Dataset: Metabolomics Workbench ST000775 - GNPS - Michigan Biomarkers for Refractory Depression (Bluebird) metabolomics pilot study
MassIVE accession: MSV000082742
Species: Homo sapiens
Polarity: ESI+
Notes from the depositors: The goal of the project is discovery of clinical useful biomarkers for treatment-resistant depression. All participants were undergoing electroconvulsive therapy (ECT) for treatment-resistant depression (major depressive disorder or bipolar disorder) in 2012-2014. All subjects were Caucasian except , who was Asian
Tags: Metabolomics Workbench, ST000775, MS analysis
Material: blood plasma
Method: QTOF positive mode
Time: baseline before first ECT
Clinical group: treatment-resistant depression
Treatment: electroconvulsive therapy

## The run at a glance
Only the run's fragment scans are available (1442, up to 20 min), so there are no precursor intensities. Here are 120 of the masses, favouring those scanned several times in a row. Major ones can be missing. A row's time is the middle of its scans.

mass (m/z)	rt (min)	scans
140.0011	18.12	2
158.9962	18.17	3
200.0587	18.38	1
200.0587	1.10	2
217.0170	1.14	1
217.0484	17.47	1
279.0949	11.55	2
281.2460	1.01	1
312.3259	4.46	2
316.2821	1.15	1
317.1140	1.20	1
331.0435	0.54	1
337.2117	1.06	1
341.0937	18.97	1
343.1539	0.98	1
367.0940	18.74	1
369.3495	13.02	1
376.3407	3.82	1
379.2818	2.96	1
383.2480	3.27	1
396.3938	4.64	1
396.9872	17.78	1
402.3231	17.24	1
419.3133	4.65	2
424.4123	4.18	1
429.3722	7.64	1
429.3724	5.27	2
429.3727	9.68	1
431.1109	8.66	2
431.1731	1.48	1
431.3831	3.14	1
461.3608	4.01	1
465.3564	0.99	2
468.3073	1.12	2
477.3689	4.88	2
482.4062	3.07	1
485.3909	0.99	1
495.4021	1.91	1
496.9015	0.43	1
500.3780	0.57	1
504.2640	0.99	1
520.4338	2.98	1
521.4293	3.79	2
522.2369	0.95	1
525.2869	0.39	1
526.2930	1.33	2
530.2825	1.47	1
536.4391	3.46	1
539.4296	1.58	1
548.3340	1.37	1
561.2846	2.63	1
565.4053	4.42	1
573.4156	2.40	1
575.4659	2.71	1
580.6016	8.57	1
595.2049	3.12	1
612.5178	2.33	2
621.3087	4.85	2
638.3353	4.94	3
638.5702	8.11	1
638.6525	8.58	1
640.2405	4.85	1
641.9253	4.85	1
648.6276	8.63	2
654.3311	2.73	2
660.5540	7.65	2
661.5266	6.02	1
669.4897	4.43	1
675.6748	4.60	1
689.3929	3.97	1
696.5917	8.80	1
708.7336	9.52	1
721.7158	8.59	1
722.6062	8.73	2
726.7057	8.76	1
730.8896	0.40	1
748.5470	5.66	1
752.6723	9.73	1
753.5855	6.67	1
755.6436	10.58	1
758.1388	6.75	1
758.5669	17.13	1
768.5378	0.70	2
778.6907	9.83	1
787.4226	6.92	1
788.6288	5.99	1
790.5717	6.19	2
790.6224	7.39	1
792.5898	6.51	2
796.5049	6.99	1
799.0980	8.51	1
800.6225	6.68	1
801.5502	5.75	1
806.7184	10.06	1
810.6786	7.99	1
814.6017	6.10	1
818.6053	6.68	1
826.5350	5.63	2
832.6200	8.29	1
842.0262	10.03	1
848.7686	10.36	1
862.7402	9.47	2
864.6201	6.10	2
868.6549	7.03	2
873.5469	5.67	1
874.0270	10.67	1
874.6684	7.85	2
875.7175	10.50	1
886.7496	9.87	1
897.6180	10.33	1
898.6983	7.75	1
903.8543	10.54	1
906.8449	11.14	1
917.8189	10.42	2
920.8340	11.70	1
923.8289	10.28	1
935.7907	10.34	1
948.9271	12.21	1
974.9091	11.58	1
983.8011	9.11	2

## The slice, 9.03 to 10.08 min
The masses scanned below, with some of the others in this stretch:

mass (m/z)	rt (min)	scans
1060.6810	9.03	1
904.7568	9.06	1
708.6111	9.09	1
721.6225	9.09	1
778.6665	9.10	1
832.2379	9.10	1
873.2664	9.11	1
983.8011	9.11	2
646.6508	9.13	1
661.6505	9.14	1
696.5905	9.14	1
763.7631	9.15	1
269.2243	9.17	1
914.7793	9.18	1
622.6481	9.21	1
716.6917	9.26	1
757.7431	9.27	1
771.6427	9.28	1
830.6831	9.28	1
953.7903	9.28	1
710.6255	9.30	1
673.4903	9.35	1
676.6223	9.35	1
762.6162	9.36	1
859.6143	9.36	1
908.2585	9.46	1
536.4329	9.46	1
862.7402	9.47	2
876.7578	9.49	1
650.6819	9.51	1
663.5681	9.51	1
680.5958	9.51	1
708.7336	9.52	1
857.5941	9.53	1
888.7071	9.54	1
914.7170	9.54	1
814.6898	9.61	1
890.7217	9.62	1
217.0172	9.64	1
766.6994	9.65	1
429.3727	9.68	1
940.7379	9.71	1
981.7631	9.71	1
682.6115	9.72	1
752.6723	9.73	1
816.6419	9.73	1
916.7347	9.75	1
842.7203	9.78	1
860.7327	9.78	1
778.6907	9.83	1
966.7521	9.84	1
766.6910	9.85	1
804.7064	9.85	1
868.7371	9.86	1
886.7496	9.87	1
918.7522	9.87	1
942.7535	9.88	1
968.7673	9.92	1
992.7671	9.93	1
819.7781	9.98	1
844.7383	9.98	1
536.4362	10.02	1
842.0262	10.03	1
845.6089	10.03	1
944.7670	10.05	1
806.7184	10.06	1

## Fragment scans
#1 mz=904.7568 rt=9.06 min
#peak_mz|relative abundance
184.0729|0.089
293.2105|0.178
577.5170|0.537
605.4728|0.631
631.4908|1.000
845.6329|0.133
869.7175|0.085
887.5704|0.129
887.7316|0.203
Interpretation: Level 3: C55H98O8 | [M+NH4]+ | TG 52:4;O2 or isomer.
Peak formulas, by exact mass: m/z 293.2105 C18H29O3+; m/z 577.5170 C37H69O4+; m/z 631.4908 C39H67O6+; m/z 887.7316 C55H99O8+

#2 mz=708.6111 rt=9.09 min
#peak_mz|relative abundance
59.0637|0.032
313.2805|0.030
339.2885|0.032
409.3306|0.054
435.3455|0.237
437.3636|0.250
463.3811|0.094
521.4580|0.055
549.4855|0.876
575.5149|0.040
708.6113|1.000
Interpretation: Lipid: TG 40:2 (C43H78O6, [M+NH4]+).
Peak formulas, by exact mass: m/z 409.3306 C25H45O4+; m/z 435.3455 C27H47O4+; m/z 437.3636 C27H49O4+; m/z 463.3811 C29H51O4+; m/z 521.4580 C33H61O4+; m/z 549.4855 C35H65O4+; m/z 708.6113 C43H82NO6+ precursor

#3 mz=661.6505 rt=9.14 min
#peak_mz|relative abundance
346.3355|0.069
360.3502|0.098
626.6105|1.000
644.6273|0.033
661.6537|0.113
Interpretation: Best ion formula, uncertain: C44H85O3+. This ion alone may not settle the call.

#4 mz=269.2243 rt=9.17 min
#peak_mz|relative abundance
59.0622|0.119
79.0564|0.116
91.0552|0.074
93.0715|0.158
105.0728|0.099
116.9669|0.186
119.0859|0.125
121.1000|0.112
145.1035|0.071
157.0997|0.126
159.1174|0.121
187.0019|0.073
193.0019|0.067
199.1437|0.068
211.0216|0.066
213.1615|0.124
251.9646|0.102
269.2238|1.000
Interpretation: Losses from the precursor: C4H8 to 213.1615. Low-mass fragments fit 119.0859 C9H11+, 91.0552 C7H7+.

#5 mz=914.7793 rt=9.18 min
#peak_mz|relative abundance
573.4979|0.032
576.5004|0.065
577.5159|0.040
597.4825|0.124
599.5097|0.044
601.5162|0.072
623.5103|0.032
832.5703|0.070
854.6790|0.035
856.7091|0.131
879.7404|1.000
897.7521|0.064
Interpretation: Ion C57H104NO7+, likely [M+NH4]+ of C57H100O7; structure open.
Peak formulas, by exact mass: m/z 576.5004 C36H66NO4+; m/z 577.5159 C37H69O4+; m/z 601.5162 C39H69O4+; m/z 856.7091 C53H94NO7+; m/z 879.7404 C57H99O6+; m/z 897.7521 C57H101O7+

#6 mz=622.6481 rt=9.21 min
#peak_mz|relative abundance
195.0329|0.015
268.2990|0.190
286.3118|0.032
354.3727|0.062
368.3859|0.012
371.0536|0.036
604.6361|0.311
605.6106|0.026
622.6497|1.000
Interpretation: Ion C41H84NO2+, likely [M+H]+ of C41H83NO2; structure open.
Ranked candidates for C41H83NO2 [M+H]+: CCCCCCCCCCCCCCCCCCCCCCC(=O)NC(C)C(O)CCCCCCCCCCCCCCC (in silico) (0.19); not listed (0.81)
Peak formulas, by exact mass: m/z 268.2990 C18H38N+; m/z 286.3118 C18H40NO+; m/z 354.3727 C23H48NO+; m/z 604.6361 C41H82NO+; m/z 622.6497 C41H84NO2+ precursor

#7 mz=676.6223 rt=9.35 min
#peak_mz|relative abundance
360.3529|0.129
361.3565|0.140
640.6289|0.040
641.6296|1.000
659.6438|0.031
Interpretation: Reads as inorganic or metal-containing ion.

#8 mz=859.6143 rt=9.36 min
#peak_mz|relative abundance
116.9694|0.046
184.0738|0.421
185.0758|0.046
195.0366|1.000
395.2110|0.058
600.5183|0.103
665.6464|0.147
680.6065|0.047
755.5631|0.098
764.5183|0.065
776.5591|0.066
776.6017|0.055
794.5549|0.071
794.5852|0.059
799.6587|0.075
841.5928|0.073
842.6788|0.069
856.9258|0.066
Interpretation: A weak lead: PC 38:4;O2, C46H84NO10P, [M+NH4]+.
Peak formulas, by exact mass: m/z 184.0738 C5H15NO4P+; m/z 600.5183 C35H70NO6+; m/z 764.5183 C43H75NO8P+; m/z 776.5591 C45H79NO7P+

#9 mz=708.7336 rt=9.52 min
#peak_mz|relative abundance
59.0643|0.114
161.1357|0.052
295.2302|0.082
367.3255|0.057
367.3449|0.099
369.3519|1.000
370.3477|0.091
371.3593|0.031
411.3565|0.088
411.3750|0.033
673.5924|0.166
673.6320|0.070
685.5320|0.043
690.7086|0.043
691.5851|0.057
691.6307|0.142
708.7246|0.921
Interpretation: Candidate ion formulas, none certain: C50H94N+ 0.13.

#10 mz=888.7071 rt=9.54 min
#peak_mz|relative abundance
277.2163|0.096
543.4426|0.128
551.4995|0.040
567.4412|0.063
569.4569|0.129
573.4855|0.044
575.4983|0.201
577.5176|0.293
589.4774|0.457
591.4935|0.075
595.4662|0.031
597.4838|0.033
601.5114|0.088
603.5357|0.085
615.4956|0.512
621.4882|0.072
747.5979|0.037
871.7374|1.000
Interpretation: Composition C57H94NO6+; not identified further.

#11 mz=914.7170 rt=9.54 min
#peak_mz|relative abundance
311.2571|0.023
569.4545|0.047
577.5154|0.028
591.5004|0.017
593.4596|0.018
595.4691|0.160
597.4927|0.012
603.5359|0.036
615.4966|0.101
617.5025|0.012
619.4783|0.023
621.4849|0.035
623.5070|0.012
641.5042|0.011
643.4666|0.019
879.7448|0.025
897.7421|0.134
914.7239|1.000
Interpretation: Level 3: TG 56:11 | C59H92O6 | [M+NH4]+.
Peak formulas, by exact mass: m/z 311.2571 C19H35O3+; m/z 569.4545 C37H61O4+; m/z 591.5004 C37H67O5+; m/z 595.4691 C39H63O4+; m/z 603.5359 C39H71O4+; m/z 615.4966 C39H67O5+; m/z 619.4783 C37H65NO6+•; m/z 621.4849 C41H65O4+; m/z 914.7239 C59H96NO6+ precursor

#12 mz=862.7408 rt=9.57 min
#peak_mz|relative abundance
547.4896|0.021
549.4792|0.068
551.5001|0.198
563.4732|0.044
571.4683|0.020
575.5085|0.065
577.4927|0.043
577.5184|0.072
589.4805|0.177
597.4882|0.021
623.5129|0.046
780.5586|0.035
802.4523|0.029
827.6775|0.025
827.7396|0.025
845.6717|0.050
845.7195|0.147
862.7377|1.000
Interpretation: Best ion formula, uncertain: C53H98NO7+. The selected precursor is its M+2 isotope peak.

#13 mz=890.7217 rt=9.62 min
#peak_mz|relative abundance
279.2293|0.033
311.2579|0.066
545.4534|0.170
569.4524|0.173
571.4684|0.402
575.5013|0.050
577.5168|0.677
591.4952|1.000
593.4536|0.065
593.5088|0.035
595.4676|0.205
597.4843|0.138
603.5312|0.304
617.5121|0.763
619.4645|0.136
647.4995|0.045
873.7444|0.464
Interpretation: Lipid: TG 54:9 (C57H92O6, [M+NH4]+).
Peak formulas, by exact mass: m/z 311.2579 C19H35O3+; m/z 545.4534 C35H61O4+; m/z 575.5013 C37H67O4+; m/z 577.5168 C37H69O4+; m/z 591.4952 C37H67O5+; m/z 593.4536 C39H61O4+; m/z 597.4843 C39H65O4+; m/z 603.5312 C39H71O4+; m/z 617.5121 C39H69O5+; m/z 619.4645 C40H61NO4+•

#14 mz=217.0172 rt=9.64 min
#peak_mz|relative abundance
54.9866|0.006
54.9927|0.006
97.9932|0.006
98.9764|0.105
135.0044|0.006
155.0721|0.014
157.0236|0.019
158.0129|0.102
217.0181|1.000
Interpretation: Reads as iron adduct ion (FeC10H11NO+).

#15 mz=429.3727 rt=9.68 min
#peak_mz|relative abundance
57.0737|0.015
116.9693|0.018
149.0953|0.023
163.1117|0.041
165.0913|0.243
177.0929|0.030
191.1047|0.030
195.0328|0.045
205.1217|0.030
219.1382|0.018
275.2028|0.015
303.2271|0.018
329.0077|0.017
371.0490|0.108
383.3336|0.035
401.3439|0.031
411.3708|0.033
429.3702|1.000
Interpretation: Ion C29H49O2+, likely [M+H]+ of C29H48O2; structure open.
Ranked candidates for C29H48O2 [M+H]+: Cc1c(C)c2c(c(C)c1O)CCC(C)(C=CCC(C)CCCC(C)CCCC(C)C)O2 (0.25); C=C(C)C(CCC(C)CCCC(C)C)CCC1(C)CCc2c(C)c(O)c(C)c(C)c2O1 (0.03); not listed (0.72)
Peak formulas, by exact mass: m/z 149.0953 C10H13O+; m/z 163.1117 C11H15O+; m/z 165.0913 C10H13O2+; m/z 205.1217 C13H17O2+; m/z 219.1382 C14H19O2+; m/z 275.2028 C18H27O2+; m/z 383.3336 C27H43O+; m/z 401.3439 C27H45O2+; m/z 429.3702 C29H49O2+ precursor

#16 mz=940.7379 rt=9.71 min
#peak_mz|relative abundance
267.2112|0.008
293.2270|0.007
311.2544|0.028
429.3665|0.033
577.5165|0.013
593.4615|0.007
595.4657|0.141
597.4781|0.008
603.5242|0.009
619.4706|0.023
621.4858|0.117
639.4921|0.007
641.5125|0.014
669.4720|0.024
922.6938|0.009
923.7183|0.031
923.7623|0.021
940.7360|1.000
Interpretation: triacylglycerol; TG 58:12; C61H94O6; [M+NH4]+.
Peak formulas, by exact mass: m/z 267.2112 C20H27+; m/z 293.2270 C22H29+; m/z 577.5165 C37H69O4+; m/z 619.4706 C41H63O4+; m/z 621.4858 C41H65O4+; m/z 641.5125 C41H69O5+; m/z 669.4720 C44H63NO4+•; m/z 923.7183 C61H95O6+; m/z 940.7360 C61H98NO6+ precursor

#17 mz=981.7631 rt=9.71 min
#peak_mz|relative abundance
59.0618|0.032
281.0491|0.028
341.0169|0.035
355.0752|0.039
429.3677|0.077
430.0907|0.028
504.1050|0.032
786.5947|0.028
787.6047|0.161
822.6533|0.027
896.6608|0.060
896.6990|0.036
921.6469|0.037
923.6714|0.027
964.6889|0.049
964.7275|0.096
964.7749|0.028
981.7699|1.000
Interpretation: Composition C63H101N2O6+; not identified further. This ion alone may not settle the call.
Peak formulas, by exact mass: m/z 429.3677 C24H49N2O4+; m/z 786.5947 C50H78N2O5+•; m/z 787.6047 C50H79N2O5+; m/z 896.6608 C57H88N2O6+•; m/z 981.7699 C63H101N2O6+ precursor

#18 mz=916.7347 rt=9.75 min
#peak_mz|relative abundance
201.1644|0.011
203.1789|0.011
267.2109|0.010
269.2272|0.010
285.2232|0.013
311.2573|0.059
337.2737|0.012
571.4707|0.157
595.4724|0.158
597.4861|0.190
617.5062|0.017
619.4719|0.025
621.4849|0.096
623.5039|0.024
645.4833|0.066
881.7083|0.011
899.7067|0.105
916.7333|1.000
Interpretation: Composition C59H98NO6+; not identified further.
Peak formulas, by exact mass: m/z 201.1644 C15H21+; m/z 203.1789 C15H23+; m/z 267.2109 C20H27+; m/z 269.2272 C20H29+; m/z 285.2232 C20H29O+; m/z 311.2573 C19H35O3+; m/z 337.2737 C21H37O3+; m/z 571.4707 C37H63O4+; m/z 595.4724 C39H63O4+; m/z 597.4861 C39H65O4+; m/z 619.4719 C41H63O4+; m/z 621.4849 C41H65O4+; m/z 623.5039 C41H67O4+; m/z 881.7083 C59H93O5+; m/z 916.7333 C59H98NO6+ precursor

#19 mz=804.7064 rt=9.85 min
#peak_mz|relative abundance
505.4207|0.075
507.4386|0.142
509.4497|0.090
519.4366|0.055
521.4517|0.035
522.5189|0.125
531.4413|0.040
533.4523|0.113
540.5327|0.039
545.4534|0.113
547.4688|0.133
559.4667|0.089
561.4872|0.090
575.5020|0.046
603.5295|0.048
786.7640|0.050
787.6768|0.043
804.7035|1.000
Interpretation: Composition C50H94NO6+; not identified further.
Peak formulas, by exact mass: m/z 507.4386 C32H59O4+; m/z 522.5189 C38H66+•; m/z 531.4413 C34H59O4+; m/z 540.5327 C34H70NO3+; m/z 545.4534 C35H61O4+; m/z 561.4872 C36H65O4+; m/z 575.5020 C37H67O4+; m/z 787.6768 C50H91O6+; m/z 804.7035 C50H94NO6+ precursor

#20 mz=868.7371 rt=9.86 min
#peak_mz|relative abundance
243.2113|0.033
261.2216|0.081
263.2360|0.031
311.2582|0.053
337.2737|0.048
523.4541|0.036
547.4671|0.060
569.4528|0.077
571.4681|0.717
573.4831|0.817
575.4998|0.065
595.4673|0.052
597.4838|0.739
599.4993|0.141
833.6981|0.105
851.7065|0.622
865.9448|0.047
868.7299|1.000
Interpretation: The ion is best explained as C55H98NO6+.
Peak formulas, by exact mass: m/z 243.2113 C18H27+; m/z 261.2216 C18H29O+; m/z 311.2582 C19H35O3+; m/z 337.2737 C21H37O3+; m/z 523.4541 C36H59O2+; m/z 833.6981 C55H93O5+; m/z 868.7299 C55H98NO6+ precursor

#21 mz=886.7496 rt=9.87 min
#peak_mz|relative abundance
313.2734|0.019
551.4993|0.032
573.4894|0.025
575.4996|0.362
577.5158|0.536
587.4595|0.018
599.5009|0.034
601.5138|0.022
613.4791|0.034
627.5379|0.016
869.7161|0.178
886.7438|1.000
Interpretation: Best ion formula, uncertain: C55H100NO7+.

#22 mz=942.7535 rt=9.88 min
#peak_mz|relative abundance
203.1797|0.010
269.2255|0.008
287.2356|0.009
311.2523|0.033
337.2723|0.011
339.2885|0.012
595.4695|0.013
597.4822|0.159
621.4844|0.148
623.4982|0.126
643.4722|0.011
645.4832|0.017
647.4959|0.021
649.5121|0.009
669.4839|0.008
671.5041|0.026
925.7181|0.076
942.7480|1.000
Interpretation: Precursor ion composition C61H100NO6+; no structure assigned.
Peak formulas, by exact mass: m/z 203.1797 C15H23+; m/z 269.2255 C20H29+; m/z 287.2356 C20H31O+; m/z 337.2723 C21H37O3+; m/z 339.2885 C21H39O3+; m/z 595.4695 C39H63O4+; m/z 621.4844 C41H65O4+; m/z 643.4722 C43H63O4+; m/z 647.4959 C42H65NO4+•; m/z 669.4839 C45H65O4+; m/z 671.5041 C45H67O4+; m/z 942.7480 C61H100NO6+ precursor

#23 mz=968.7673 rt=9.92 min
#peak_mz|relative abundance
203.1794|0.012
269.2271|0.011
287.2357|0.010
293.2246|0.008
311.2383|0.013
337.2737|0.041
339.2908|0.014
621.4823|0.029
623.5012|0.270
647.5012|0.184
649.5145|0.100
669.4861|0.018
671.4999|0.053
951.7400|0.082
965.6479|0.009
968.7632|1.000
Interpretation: Lipid: TG 60:12 (C63H98O6, [M+NH4]+).
Peak formulas, by exact mass: m/z 203.1794 C15H23+; m/z 269.2271 C20H29+; m/z 311.2383 C22H31O+; m/z 337.2737 C21H37O3+; m/z 339.2908 C21H39O3+; m/z 623.5012 C41H67O4+; m/z 647.5012 C43H67O4+; m/z 669.4861 C45H65O4+; m/z 671.4999 C45H67O4+; m/z 951.7400 C63H99O6+; m/z 968.7632 C63H102NO6+ precursor

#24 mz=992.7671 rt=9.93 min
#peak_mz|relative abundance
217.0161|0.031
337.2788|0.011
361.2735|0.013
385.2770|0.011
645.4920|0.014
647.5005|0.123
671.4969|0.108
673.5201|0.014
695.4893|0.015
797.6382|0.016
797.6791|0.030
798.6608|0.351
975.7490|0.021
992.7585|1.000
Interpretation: Level 4: C65H102NO6+.
Peak formulas, by exact mass: m/z 647.5005 C43H67O4+; m/z 797.6791 C55H89O3+; m/z 975.7490 C65H99O6+

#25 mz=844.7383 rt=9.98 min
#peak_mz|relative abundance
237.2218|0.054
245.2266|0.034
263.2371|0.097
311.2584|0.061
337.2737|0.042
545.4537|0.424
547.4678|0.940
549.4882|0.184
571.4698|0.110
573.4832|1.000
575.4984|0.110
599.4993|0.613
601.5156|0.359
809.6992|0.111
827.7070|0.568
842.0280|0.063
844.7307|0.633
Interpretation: [M+NH4]+ of TG 50:4, C53H94O6 (rule-based lipid annotation).
Peak formulas, by exact mass: m/z 237.2218 C16H29O+; m/z 263.2371 C18H31O+; m/z 311.2584 C19H35O3+; m/z 337.2737 C21H37O3+; m/z 545.4537 C35H61O4+; m/z 549.4882 C35H65O4+; m/z 571.4698 C37H63O4+; m/z 601.5156 C39H69O4+; m/z 809.6992 C53H93O5+; m/z 844.7307 C53H98NO6+ precursor

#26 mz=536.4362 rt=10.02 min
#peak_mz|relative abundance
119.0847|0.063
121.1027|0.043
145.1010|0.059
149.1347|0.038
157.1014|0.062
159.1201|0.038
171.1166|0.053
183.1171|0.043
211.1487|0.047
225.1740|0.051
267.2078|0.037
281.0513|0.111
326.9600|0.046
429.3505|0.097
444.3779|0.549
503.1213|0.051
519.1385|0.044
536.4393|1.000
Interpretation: Low-mass fragments fit 171.1166 C13H15+, 157.1014 C12H13+, 145.1010 C11H13+.

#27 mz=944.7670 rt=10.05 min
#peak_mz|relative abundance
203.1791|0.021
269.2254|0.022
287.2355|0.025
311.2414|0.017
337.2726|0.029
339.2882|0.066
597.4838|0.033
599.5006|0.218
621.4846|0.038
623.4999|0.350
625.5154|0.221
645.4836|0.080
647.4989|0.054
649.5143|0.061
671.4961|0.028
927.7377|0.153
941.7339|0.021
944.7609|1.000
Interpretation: Level 4: C61H102NO6+.
Peak formulas, by exact mass: m/z 203.1791 C15H23+; m/z 269.2254 C20H29+; m/z 287.2355 C20H31O+; m/z 337.2726 C21H37O3+; m/z 339.2882 C21H39O3+; m/z 599.5006 C39H67O4+; m/z 621.4846 C41H65O4+; m/z 623.4999 C41H67O4+; m/z 625.5154 C41H69O4+; m/z 944.7609 C61H102NO6+ precursor

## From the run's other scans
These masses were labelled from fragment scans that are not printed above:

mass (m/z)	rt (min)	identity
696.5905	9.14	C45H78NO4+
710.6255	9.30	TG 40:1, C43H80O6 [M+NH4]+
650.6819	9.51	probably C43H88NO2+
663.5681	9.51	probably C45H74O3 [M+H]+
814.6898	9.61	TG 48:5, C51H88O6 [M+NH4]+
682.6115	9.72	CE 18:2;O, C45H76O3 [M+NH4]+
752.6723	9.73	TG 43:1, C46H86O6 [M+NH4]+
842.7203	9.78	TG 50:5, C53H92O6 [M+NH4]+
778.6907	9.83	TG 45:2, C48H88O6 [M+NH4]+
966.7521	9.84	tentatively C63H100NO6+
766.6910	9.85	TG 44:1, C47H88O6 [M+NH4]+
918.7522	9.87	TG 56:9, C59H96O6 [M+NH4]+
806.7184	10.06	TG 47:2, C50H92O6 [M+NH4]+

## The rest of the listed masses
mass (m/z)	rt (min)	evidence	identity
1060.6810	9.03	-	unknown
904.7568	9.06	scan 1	tentatively TG 52:4;O2 or an isomer, C55H98O8 [M+NH4]+
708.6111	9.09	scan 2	TG 40:2, C43H78O6 [M+NH4]+
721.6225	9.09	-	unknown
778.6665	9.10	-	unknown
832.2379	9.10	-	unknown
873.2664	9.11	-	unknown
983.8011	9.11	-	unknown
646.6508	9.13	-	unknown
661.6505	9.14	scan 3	tentatively C44H85O3+
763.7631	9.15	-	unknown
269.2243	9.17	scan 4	unknown
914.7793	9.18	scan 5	probably C57H100O7 [M+NH4]+
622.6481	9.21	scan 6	probably C41H83NO2 [M+H]+
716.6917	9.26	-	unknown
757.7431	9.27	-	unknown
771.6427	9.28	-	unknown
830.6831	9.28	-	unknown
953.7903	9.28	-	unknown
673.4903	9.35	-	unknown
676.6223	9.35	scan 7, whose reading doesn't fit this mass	unknown
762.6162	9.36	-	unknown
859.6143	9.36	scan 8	tentatively PC 38:4;O2, C46H84NO10P [M+NH4]+
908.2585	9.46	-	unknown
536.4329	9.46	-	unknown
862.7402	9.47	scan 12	perhaps an isotope peak of C53H98NO7+
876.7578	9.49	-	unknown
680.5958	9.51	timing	probably [M+NH4]+ of the molecule that gives 663.5681 (C45H74O3)
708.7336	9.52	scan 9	unknown
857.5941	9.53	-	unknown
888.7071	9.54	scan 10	probably C57H94NO6+
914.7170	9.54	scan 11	TG 56:11, C59H92O6 [M+NH4]+
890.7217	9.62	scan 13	TG 54:9, C57H92O6 [M+NH4]+
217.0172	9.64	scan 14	probably an iron adduct ion
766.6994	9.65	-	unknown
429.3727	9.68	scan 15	probably C29H48O2 [M+H]+
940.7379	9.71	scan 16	TG 58:12, C61H94O6 [M+NH4]+
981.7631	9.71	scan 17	probably C63H101N2O6+
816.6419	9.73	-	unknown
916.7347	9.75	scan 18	C59H98NO6+
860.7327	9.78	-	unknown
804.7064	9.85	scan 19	C50H94NO6+
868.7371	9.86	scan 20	C55H98NO6+
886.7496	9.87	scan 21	tentatively C55H100NO7+
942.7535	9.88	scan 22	C61H100NO6+
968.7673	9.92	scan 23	TG 60:12, C63H98O6 [M+NH4]+
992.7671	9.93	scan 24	C65H102NO6+
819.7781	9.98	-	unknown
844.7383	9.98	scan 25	TG 50:4, C53H94O6 [M+NH4]+
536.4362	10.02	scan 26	unknown
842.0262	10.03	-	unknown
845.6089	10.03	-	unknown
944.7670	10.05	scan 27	C61H102NO6+

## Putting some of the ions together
- At 9.51 min, 2 masses probably come from one molecule, C45H74O3: 663.5681 [M+H]+ and 680.5958 [M+NH4]+.